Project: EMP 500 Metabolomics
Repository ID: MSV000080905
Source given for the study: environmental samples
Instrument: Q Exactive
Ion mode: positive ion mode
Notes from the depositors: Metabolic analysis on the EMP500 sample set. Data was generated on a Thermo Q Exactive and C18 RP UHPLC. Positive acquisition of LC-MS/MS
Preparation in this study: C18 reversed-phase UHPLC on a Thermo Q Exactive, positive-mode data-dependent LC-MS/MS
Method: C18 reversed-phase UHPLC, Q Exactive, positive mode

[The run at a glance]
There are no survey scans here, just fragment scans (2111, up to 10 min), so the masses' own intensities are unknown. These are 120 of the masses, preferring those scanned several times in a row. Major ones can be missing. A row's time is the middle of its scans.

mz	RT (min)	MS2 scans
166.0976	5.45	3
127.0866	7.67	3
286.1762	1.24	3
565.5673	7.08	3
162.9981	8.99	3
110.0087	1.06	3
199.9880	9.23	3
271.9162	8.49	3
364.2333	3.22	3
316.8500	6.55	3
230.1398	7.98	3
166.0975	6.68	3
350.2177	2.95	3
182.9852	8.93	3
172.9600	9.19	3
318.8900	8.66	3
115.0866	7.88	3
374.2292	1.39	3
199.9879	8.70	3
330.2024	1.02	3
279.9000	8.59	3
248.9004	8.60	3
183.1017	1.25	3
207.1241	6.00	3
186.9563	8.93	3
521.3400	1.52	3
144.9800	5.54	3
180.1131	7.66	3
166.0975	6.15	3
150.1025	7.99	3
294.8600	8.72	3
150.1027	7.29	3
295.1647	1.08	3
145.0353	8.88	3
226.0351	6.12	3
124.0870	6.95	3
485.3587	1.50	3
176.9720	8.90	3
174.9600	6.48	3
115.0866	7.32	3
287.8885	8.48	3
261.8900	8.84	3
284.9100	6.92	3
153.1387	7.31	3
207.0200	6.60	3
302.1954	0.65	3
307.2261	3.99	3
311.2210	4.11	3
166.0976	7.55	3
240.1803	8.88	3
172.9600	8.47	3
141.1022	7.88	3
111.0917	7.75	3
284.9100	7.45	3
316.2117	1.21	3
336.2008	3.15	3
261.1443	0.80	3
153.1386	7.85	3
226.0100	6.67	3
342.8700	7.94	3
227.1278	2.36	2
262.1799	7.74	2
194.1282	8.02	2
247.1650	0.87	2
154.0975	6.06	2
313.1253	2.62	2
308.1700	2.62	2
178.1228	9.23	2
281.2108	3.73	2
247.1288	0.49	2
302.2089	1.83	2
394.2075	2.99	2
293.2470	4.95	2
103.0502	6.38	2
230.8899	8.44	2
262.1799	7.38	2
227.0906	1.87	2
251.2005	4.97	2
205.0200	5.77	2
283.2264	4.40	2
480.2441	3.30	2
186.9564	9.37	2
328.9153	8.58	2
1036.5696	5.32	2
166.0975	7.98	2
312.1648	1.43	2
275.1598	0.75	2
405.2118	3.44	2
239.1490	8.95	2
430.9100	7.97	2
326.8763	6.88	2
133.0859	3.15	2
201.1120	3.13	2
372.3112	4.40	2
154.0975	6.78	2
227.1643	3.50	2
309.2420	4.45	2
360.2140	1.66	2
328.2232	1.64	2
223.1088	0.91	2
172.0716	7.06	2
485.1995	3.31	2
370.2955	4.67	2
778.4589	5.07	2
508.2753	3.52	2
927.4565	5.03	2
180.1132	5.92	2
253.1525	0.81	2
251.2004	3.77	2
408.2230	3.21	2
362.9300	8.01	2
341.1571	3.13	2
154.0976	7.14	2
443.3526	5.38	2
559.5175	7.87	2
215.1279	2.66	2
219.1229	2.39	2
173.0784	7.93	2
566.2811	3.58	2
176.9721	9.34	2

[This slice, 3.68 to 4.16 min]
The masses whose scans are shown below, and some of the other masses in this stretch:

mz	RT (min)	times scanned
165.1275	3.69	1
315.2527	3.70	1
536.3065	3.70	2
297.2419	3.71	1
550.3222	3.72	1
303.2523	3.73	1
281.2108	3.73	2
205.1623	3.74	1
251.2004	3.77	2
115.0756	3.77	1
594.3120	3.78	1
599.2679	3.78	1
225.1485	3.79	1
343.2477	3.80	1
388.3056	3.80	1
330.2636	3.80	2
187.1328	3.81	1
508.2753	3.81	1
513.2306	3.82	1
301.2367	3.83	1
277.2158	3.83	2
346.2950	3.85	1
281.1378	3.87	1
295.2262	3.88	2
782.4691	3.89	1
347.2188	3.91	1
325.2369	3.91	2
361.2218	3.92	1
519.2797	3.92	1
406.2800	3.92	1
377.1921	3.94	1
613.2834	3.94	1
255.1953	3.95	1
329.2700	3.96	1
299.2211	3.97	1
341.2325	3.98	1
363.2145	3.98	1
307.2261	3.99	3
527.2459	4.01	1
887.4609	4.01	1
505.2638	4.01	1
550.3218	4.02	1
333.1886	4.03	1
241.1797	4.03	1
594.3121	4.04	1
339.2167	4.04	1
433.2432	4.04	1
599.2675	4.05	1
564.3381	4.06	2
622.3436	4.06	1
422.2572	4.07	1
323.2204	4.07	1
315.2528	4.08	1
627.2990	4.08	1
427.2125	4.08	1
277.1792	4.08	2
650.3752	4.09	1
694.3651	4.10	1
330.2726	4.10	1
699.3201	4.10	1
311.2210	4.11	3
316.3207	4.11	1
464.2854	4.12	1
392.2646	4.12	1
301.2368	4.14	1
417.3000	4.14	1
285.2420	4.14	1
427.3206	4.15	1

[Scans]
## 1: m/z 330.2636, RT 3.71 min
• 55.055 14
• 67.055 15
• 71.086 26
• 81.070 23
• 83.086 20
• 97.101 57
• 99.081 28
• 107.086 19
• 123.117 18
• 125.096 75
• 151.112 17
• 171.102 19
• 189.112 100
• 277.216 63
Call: Likely formula C18H32O4 ([M+NH4]+, ion C18H36NO4+). Confidence 0.98. Likely class: Fatty Acyls.
Peak formulas, by exact mass:
  55.055: C4H7+
  67.055: C5H7+
  71.086: C5H11+
  81.070: C6H9+
  83.086: C6H11+
  97.101: C7H13+
  99.081: C6H11O+
  107.086: C8H11+
  123.117: C9H15+
  125.096: C8H13O+
  151.112: C10H15O+
  171.102: C9H15O3+
  189.112: C9H17O4+
  277.216: C18H29O2+ (2 H2O + NH3 lost)

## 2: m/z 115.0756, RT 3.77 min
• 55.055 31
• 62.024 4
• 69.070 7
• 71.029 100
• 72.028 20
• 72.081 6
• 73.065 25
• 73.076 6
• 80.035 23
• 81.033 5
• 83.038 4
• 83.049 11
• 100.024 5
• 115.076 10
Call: Likely formula C6H10O2 ([M+H]+, ion C6H11O2+).

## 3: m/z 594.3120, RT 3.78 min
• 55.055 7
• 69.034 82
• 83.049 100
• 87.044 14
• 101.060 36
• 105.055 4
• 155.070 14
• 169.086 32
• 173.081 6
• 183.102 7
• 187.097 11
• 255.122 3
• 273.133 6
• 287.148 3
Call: Likely formula C27H44O13 ([M+NH4]+, ion C27H48NO13+). Confidence 0.99. Likely class: Carboxylic acids and derivatives.
Peak formulas, by exact mass:
  55.055: C4H7+
  69.034: C4H5O+
  83.049: C5H7O+
  87.044: C4H7O2+
  101.060: C5H9O2+
  155.070: C8H11O3+
  169.086: C9H13O3+
  173.081: C8H13O4+
  183.102: C10H15O3+
  187.097: C9H15O4+
  273.133: C13H21O6+

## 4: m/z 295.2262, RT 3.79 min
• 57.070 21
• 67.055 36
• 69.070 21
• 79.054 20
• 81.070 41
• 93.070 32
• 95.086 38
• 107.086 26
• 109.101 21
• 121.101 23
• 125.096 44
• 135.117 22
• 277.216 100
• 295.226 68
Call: Elutes with scan 1, and together they fit one molecule, C18H32O4, as [M+NH4]+ there and [M+H-H2O]+ here. So this ion is probably C18H31O3+.
Peak formulas, by exact mass:
  57.070: C4H9+
  67.055: C5H7+
  69.070: C5H9+
  79.054: C6H7+
  81.070: C6H9+
  93.070: C7H9+
  95.086: C7H11+
  107.086: C8H11+
  109.101: C8H13+
  121.101: C9H13+
  125.096: C8H13O+
  135.117: C10H15+
  277.216: C18H29O2+ (H2O lost)
  295.226: C18H31O3+ precursor

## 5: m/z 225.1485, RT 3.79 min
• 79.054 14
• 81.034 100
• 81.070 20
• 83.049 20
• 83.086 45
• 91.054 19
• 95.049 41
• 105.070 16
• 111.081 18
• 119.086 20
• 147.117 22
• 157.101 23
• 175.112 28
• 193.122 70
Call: Ion formula C13H21O3+; adduct and structure open. Confidence 1.00.
Peak formulas, by exact mass:
  79.054: C6H7+
  81.034: C5H5O+
  81.070: C6H9+
  83.049: C5H7O+
  83.086: C6H11+
  91.054: C7H7+
  95.049: C6H7O+
  105.070: C8H9+
  111.081: C7H11O+
  119.086: C9H11+
  147.117: C11H15+ (C2H6O3 lost)
  157.101: C12H13+
  175.112: C12H15O+
  193.122: C12H17O2+ (CH4O lost)

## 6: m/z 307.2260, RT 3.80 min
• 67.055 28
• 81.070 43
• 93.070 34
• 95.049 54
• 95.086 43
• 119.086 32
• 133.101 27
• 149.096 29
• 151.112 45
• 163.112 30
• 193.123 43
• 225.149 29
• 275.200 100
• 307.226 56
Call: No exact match. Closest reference: FA 18:3;O2 ([M+H-H2O]+ 293.2111), shifted by +14.0157 (+CH2). Ion formula C19H31O3+. Probably one more CH2 (methylated form or homolog); the site is not known. The link is tentative.
Peak formulas, by exact mass:
  67.055: C5H7+
  81.070: C6H9+
  93.070: C7H9+
  95.049: C6H7O+
  95.086: C7H11+
  119.086: C9H11+
  133.101: C10H13+
  149.096: C10H13O+
  151.112: C10H15O+
  163.112: C11H15O+
  275.200: C18H27O2+ (CH4O lost)
  307.226: C19H31O3+ precursor

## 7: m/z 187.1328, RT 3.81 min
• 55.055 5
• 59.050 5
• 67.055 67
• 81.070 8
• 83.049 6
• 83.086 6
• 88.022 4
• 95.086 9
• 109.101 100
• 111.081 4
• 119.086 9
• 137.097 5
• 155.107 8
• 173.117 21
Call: Likely formula C10H18O3 ([M+H]+, ion C10H19O3+). Confidence 0.99.
Chance of each structure for C10H18O3 [M+H]+:
  Methyl 9-oxononanoate, COC(=O)CCCCCCCC=O, p=0.33
  none of these, p=0.67
Peak formulas, by exact mass:
  55.055: C4H7+
  59.050: C3H7O+
  67.055: C5H7+
  81.070: C6H9+
  83.049: C5H7O+
  83.086: C6H11+
  95.086: C7H11+ (C3H8O3 lost)
  109.101: C8H13+ (C2H6O3 lost)
  111.081: C7H11O+ (C3H8O2 lost)
  119.086: C9H11+
  137.097: C9H13O+
  155.107: C9H15O2+ (CH4O lost)
  173.117: C9H17O3+ (CH2 lost)

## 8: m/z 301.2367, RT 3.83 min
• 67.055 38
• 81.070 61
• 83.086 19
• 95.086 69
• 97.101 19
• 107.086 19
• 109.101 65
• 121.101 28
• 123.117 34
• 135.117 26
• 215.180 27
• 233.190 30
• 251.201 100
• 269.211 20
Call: Likely formula C17H32O4 ([M+H]+, ion C17H33O4+). Confidence 0.99.
Chance of each structure for C17H32O4 [M+H]+:
  methyl 16-hydroxy-9-oxohexadecanoate, COC(=O)CCCCCCCC(=O)CCCCCCCO, p=0.49
  methyl 16-hydroxy-8-oxohexadecanoate, COC(=O)CCCCCCC(=O)CCCCCCCCO, p=0.05
  none of these, p=0.46
Peak formulas, by exact mass:
  67.055: C5H7+
  81.070: C6H9+
  83.086: C6H11+
  95.086: C7H11+
  97.101: C7H13+
  107.086: C8H11+
  109.101: C8H13+
  121.101: C9H13+
  123.117: C9H15+
  135.117: C10H15+
  215.180: C16H23+
  233.190: C16H25O+
  251.201: C16H27O2+
  269.211: C16H29O3+ (CH4O lost)

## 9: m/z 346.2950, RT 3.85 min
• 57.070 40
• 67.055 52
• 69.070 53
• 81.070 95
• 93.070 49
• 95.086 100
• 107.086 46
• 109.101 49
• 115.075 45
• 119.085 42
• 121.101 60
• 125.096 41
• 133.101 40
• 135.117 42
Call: Likely formula C19H36O4 ([M+NH4]+, ion C19H40NO4+). Confidence 0.92.
Peak formulas, by exact mass:
  57.070: C4H9+
  67.055: C5H7+
  69.070: C5H9+
  81.070: C6H9+
  93.070: C7H9+
  95.086: C7H11+
  107.086: C8H11+
  109.101: C8H13+
  115.075: C6H11O2+
  119.085: C9H11+
  121.101: C9H13+
  125.096: C8H13O+
  133.101: C10H13+
  135.117: C10H15+

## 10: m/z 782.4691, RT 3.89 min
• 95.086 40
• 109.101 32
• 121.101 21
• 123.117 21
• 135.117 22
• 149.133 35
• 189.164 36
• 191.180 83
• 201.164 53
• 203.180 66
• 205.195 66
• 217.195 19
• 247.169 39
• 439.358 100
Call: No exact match. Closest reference: Zingibroside R1, CC1(C)CCC2(C(=O)O)CCC3(C)C(=CCC4C5(C)CCC(OC6OC(C(=O)O)C(O)C(O)C6OC6OC(CO)C(O)C(O)C6O)C(C)(C)C5CCC43C)C2C1 ([M+NH4]+ 812.4791), shifted by -30.0106 (-CH2O). Formula C41H64O13, [M+NH4]+. Treat the relationship as a lead only.
Peak formulas, by exact mass:
  95.086: C7H11+
  109.101: C8H13+
  121.101: C9H13+
  123.117: C9H15+
  135.117: C10H15+
  149.133: C11H17+
  189.164: C14H21+
  191.180: C14H23+
  201.164: C15H21+
  203.180: C15H23+
  205.195: C15H25+
  217.195: C16H25+
  247.169: C16H23O2+
  439.358: C30H47O2+

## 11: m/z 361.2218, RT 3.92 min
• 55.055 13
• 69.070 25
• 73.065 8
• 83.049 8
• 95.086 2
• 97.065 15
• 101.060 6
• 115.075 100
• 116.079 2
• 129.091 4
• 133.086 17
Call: Likely formula C18H32O7 ([M+H]+, ion C18H33O7+). Confidence 0.93.
Chance of each structure for C18H32O7 [M+H]+:
  6-[6-(6-hydroxyhexanoyloxy)hexanoyloxy]hexanoic acid, O=C(O)CCCCCOC(=O)CCCCCOC(=O)CCCCCO, p=0.16
  CCCC(O)CC(=O)OC(CCC)CC(=O)OC(CCC)CC(=O)O (in silico), p=0.05
  none of these, p=0.79
Peak formulas, by exact mass:
  55.055: C4H7+
  69.070: C5H9+
  73.065: C4H9O+
  83.049: C5H7O+
  97.065: C6H9O+
  101.060: C5H9O2+
  115.075: C6H11O2+
  133.086: C6H13O3+

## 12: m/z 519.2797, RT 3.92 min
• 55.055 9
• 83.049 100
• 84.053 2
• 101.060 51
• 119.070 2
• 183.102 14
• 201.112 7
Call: Ion formula probably C25H43O11+. This scan alone may not settle the call. Confidence 0.88.
Peak formulas, by exact mass:
  55.055: C4H7+
  83.049: C5H7O+
  101.060: C5H9O2+
  183.102: C10H15O3+
  201.112: C10H17O4+

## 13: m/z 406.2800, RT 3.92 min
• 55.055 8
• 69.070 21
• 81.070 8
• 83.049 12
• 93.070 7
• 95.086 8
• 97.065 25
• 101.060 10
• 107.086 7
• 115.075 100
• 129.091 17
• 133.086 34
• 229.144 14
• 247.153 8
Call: Likely formula C20H36O7 ([M+NH4]+, ion C20H40NO7+). Confidence 0.93.
Peak formulas, by exact mass:
  55.055: C4H7+
  69.070: C5H9+
  81.070: C6H9+
  83.049: C5H7O+
  93.070: C7H9+
  95.086: C7H11+
  97.065: C6H9O+
  101.060: C5H9O2+
  107.086: C8H11+
  115.075: C6H11O2+
  129.091: C7H13O2+
  133.086: C6H13O3+
  229.144: C12H21O4+
  247.153: C12H23O5+

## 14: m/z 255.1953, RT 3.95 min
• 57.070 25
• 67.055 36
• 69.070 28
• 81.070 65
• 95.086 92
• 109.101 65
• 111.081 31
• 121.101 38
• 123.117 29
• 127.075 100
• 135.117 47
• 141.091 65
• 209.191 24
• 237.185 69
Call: Level 3: related to the [M+H-H2O]+ ion of 8-hydroxy-8-(3-octyloxiran-2-yl)octanoic acid, CCCCCCCCC1OC1C(O)CCCCCCC(=O)O, with -C3H6 (-42.0470 Da). Ion formula C15H27O3+. Treat the relationship as a lead only.
Peak formulas, by exact mass:
  57.070: C4H9+
  67.055: C5H7+
  69.070: C5H9+
  81.070: C6H9+
  95.086: C7H11+
  109.101: C8H13+
  111.081: C7H11O+
  121.101: C9H13+
  123.117: C9H15+
  135.117: C10H15+
  141.091: C8H13O2+
  209.191: C14H25O+ (CH2O2 lost)
  237.185: C15H25O2+ (H2O lost)

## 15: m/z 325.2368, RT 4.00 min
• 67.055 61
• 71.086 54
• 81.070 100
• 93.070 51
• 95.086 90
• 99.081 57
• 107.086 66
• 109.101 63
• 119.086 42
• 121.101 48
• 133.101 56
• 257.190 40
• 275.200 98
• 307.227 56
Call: Level 3: related to FA 18:3;O, with +CH2O (+30.0106 Da). That gives C19H32O4 ([M+H]+). Treat the relationship as a lead only.
Peak formulas, by exact mass:
  67.055: C5H7+
  71.086: C5H11+
  81.070: C6H9+
  93.070: C7H9+
  95.086: C7H11+
  99.081: C6H11O+
  107.086: C8H11+
  109.101: C8H13+
  119.086: C9H11+
  121.101: C9H13+
  133.101: C10H13+
  307.227: C19H31O3+ (H2O lost)

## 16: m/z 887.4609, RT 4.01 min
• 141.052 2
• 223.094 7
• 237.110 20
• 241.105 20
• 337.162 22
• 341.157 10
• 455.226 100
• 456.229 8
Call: Ion formula probably C42H72NaO18+. This ion alone may not settle the call. Confidence 0.69.
Peak formulas, by exact mass:
  223.094: C10H16NaO4+
  237.110: C11H18NaO4+
  241.105: C10H18NaO5+
  337.162: C16H26NaO6+
  341.157: C15H26NaO7+

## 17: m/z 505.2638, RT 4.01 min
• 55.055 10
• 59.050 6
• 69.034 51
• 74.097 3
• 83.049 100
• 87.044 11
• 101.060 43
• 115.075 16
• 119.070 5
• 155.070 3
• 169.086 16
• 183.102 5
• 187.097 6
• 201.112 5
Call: Ion formula C24H41O11+; adduct and structure open. Confidence 0.96.
Peak formulas, by exact mass:
  55.055: C4H7+
  59.050: C3H7O+
  69.034: C4H5O+
  83.049: C5H7O+
  87.044: C4H7O2+
  101.060: C5H9O2+
  115.075: C6H11O2+
  119.070: C5H11O3+
  169.086: C9H13O3+
  183.102: C10H15O3+
  187.097: C9H15O4+
  201.112: C10H17O4+

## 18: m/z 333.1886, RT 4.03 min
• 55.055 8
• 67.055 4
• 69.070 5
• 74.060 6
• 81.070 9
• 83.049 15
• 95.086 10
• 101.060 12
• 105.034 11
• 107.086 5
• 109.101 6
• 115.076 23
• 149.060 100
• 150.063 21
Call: Ion formula probably C16H29O7+. This scan alone may not settle the call. Confidence 0.60.
Peak formulas, by exact mass:
  55.055: C4H7+
  67.055: C5H7+
  69.070: C5H9+
  81.070: C6H9+
  83.049: C5H7O+
  95.086: C7H11+
  101.060: C5H9O2+
  105.034: C7H5O+
  107.086: C8H11+
  109.101: C8H13+
  115.076: C6H11O2+
  149.060: C9H9O2+

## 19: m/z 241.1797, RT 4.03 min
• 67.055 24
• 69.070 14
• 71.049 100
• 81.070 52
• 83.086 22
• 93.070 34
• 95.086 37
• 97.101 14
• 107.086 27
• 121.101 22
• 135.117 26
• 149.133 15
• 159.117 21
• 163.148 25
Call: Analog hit: FA 18:2;O | [M+H]+ | delta -56.0626 | -C4H8. Ion C14H25O3+, neutral C14H24O3. Reads as C4H8 fewer (shorter chain). The scaffold is a hypothesis.
Peak formulas, by exact mass:
  67.055: C5H7+
  69.070: C5H9+
  71.049: C4H7O+
  81.070: C6H9+
  83.086: C6H11+
  93.070: C7H9+
  95.086: C7H11+
  97.101: C7H13+
  107.086: C8H11+
  121.101: C9H13+
  135.117: C10H15+
  149.133: C11H17+ (C3H8O3 lost)
  159.117: C12H15+
  163.148: C12H19+ (C2H6O3 lost)

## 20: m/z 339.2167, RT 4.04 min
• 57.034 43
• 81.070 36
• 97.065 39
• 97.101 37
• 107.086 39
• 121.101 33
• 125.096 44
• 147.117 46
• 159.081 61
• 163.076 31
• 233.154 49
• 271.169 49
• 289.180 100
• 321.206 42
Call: Ion formula C19H31O5+; adduct and structure open. Confidence 1.00.
Peak formulas, by exact mass:
  57.034: C3H5O+
  81.070: C6H9+
  97.065: C6H9O+
  97.101: C7H13+
  107.086: C8H11+
  121.101: C9H13+
  125.096: C8H13O+
  147.117: C11H15+
  159.081: C11H11O+
  163.076: C10H11O2+
  233.154: C15H21O2+
  271.169: C18H23O2+
  289.180: C18H25O3+
  321.206: C19H29O4+ (H2O lost)

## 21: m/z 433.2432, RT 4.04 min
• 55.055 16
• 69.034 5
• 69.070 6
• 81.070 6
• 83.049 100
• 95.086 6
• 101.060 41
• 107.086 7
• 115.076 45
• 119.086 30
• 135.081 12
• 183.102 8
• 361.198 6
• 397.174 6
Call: Ion formula C21H37O9+; adduct and structure open. Confidence 0.95.
Peak formulas, by exact mass:
  55.055: C4H7+
  69.034: C4H5O+
  69.070: C5H9+
  81.070: C6H9+
  83.049: C5H7O+
  95.086: C7H11+
  101.060: C5H9O2+
  107.086: C8H11+
  115.076: C6H11O2+
  119.086: C9H11+
  135.081: C9H11O+
  183.102: C10H15O3+

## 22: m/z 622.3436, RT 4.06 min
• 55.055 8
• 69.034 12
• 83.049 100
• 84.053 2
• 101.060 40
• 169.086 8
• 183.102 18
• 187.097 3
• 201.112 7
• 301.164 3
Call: Likely formula C29H48O13 ([M+NH4]+, ion C29H52NO13+). Confidence 0.98. Likely class: Carboxylic acids and derivatives.
Peak formulas, by exact mass:
  55.055: C4H7+
  69.034: C4H5O+
  83.049: C5H7O+
  101.060: C5H9O2+
  169.086: C9H13O3+
  183.102: C10H15O3+
  201.112: C10H17O4+

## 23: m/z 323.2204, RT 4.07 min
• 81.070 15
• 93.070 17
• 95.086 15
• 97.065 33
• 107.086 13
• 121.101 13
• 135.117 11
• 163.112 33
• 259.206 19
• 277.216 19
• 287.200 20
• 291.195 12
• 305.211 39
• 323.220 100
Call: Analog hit: FA 18:2;O3 | [M+H-2H2O]+ | delta +30.0106 | +CH2O. Ion formula C19H31O4+. The formula is firmer than the structure.
Peak formulas, by exact mass:
  81.070: C6H9+
  93.070: C7H9+
  95.086: C7H11+
  97.065: C6H9O+
  107.086: C8H11+
  121.101: C9H13+
  135.117: C10H15+
  163.112: C11H15O+
  259.206: C18H27O+ (CH2O2 + H2O lost)
  277.216: C18H29O2+ (CH2O2 lost)
  287.200: C19H27O2+ (2 H2O lost)
  305.211: C19H29O3+ (H2O lost)
  323.220: C19H31O4+ precursor

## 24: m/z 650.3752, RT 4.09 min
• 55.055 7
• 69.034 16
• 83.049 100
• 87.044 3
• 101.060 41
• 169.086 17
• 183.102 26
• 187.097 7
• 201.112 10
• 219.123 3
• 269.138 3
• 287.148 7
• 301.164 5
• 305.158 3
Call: Likely formula C31H52O13 ([M+NH4]+, ion C31H56NO13+). Confidence 0.94. Likely class: Carboxylic acids and derivatives.
Peak formulas, by exact mass:
  55.055: C4H7+
  69.034: C4H5O+
  83.049: C5H7O+
  101.060: C5H9O2+
  169.086: C9H13O3+
  183.102: C10H15O3+
  187.097: C9H15O4+
  201.112: C10H17O4+
  287.148: C14H23O6+
  301.164: C15H25O6+

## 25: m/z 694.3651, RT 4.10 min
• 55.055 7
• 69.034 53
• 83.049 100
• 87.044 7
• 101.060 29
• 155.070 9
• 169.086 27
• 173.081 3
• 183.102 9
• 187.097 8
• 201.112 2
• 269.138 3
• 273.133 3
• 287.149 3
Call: Likely formula C32H52O15 ([M+NH4]+, ion C32H56NO15+). Confidence 0.96. Likely class: Carboxylic acids and derivatives.
Peak formulas, by exact mass:
  55.055: C4H7+
  69.034: C4H5O+
  83.049: C5H7O+
  87.044: C4H7O2+
  101.060: C5H9O2+
  155.070: C8H11O3+
  169.086: C9H13O3+
  183.102: C10H15O3+
  187.097: C9H15O4+

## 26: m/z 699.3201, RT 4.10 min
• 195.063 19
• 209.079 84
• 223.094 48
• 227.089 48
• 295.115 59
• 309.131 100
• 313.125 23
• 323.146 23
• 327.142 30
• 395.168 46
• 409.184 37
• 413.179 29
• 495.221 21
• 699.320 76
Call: Appears at about the same time as scan 25, and together they fit one molecule, C32H52O15, as [M+NH4]+ there and [M+Na]+ here. So this ion is probably C32H52NaO15+.
Peak formulas, by exact mass:
  195.063: C8H12NaO4+
  209.079: C9H14NaO4+
  223.094: C10H16NaO4+
  227.089: C9H16NaO5+
  295.115: C13H20NaO6+
  309.131: C14H22NaO6+
  313.125: C13H22NaO7+
  323.146: C15H24NaO6+
  327.142: C14H24NaO7+
  699.320: C32H52NaO15+ precursor

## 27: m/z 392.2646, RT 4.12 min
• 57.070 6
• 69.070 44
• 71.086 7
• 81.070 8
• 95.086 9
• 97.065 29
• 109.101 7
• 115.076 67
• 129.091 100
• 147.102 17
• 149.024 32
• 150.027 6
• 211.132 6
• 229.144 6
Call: Likely formula C19H34O7 ([M+NH4]+, ion C19H38NO7+). Confidence 0.98. Likely class: Fatty Acyls.
Peak formulas, by exact mass:
  57.070: C4H9+
  69.070: C5H9+
  71.086: C5H11+
  81.070: C6H9+
  95.086: C7H11+
  97.065: C6H9O+
  109.101: C8H13+
  115.076: C6H11O2+
  129.091: C7H13O2+
  147.102: C7H15O3+
  149.024: C8H5O3+
  229.144: C12H21O4+

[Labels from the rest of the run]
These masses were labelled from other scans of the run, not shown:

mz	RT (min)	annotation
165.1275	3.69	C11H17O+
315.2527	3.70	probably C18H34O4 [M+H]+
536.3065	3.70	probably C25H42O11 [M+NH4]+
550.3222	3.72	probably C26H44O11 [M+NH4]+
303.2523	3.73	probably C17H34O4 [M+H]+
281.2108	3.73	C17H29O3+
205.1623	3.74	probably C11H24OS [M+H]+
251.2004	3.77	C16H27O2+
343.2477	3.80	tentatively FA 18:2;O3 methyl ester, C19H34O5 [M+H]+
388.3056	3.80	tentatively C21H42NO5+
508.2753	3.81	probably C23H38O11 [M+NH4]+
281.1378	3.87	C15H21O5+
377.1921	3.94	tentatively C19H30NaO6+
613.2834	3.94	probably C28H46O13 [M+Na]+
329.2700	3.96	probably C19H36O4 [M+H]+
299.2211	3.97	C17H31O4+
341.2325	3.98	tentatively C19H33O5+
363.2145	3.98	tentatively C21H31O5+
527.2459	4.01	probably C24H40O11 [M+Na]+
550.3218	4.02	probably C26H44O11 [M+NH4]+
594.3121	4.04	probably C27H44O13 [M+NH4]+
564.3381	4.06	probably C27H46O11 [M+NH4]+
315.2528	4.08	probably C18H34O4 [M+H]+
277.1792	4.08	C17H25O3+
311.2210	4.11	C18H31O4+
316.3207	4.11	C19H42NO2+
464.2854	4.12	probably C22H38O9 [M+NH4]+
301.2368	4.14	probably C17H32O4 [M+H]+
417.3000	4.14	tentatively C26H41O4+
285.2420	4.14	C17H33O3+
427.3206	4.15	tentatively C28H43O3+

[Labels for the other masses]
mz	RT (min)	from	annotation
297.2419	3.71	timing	probably [M+H-H2O]+ of the molecule that gives 315.2527 (C18H34O4)
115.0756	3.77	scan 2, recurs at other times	probably C6H10O2 [M+H]+ (perhaps background, or a peak's tail)
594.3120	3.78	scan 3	probably C27H44O13 [M+NH4]+
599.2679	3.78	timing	probably [M+Na]+ of the molecule that gives 594.3120 (C27H44O13)
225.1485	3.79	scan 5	C13H21O3+
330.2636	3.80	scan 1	probably C18H32O4 [M+NH4]+
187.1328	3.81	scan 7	probably C10H18O3 [M+H]+
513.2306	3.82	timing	probably [M+Na]+ of the molecule that gives 508.2753 (C23H38O11)
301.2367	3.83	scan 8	probably C17H32O4 [M+H]+
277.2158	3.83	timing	probably [M+H-2H2O]+ of the molecule that gives 330.2636 (C18H32O4)
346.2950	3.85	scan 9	probably C19H36O4 [M+NH4]+
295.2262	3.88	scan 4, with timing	probably [M+H-H2O]+ of the molecule that gives 330.2636 (C18H32O4)
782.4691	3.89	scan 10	probably C41H64O13 [M+NH4]+
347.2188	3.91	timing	probably [M+Na]+ of the molecule that gives 325.2369 (C19H32O4)
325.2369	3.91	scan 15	probably C19H32O4 [M+H]+
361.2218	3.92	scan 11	probably C18H32O7 [M+H]+
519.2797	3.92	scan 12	tentatively C25H43O11+
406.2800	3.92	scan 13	probably C20H36O7 [M+NH4]+
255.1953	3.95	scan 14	C15H27O3+
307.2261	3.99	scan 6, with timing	probably [M+H-H2O]+ of the molecule that gives 325.2369 (C19H32O4)
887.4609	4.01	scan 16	tentatively C42H72NaO18+
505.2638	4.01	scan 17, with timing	probably [M+H]+ of the molecule that gives 527.2459 (C24H40O11)
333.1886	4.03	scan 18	tentatively C16H29O7+
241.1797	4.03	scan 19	probably C14H24O3 [M+H]+
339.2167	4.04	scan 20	C19H31O5+
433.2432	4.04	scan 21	C21H37O9+
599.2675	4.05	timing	probably [M+Na]+ of the molecule that gives 594.3121 (C27H44O13)
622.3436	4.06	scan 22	probably C29H48O13 [M+NH4]+
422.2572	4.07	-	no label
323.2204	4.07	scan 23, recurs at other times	C19H31O4+ (perhaps background, or a peak's tail)
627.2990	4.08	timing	probably [M+Na]+ of the molecule that gives 622.3436 (C29H48O13)
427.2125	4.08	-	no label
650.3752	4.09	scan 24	probably C31H52O13 [M+NH4]+
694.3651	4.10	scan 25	probably C32H52O15 [M+NH4]+
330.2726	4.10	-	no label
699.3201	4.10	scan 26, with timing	probably [M+Na]+ of the molecule that gives 694.3651 (C32H52O15)
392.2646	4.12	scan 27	probably C19H34O7 [M+NH4]+

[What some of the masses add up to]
- At 3.70 min, 2 masses probably come from one molecule, C18H34O4: 315.2527 [M+H]+ and 297.2419 [M+H-H2O]+.
- At 3.78 min, 2 masses probably come from one molecule, C27H44O13: 594.3120 [M+NH4]+ and 599.2679 [M+Na]+.
- At 3.80 min, 3 masses probably come from one molecule, C18H32O4: 330.2636 [M+NH4]+, 295.2262 [M+H-H2O]+ and 277.2158 [M+H-2H2O]+.
- At 3.81 min, 2 masses probably come from one molecule, C23H38O11: 508.2753 [M+NH4]+ and 513.2306 [M+Na]+.
- At 3.91 min, 3 masses probably come from one molecule, C19H32O4: 325.2369 [M+H]+, 347.2188 [M+Na]+ and 307.2261 [M+H-H2O]+.
- At 4.01 min, 2 masses probably come from one molecule, C24H40O11: 527.2459 [M+Na]+ and 505.2638 [M+H]+.
- At 4.04 min, 2 masses probably come from one molecule, C27H44O13: 594.3121 [M+NH4]+ and 599.2675 [M+Na]+.
- At 4.06 min, 2 masses probably come from one molecule, C29H48O13: 622.3436 [M+NH4]+ and 627.2990 [M+Na]+.
- At 4.10 min, 2 masses probably come from one molecule, C32H52O15: 694.3651 [M+NH4]+ and 699.3201 [M+Na]+.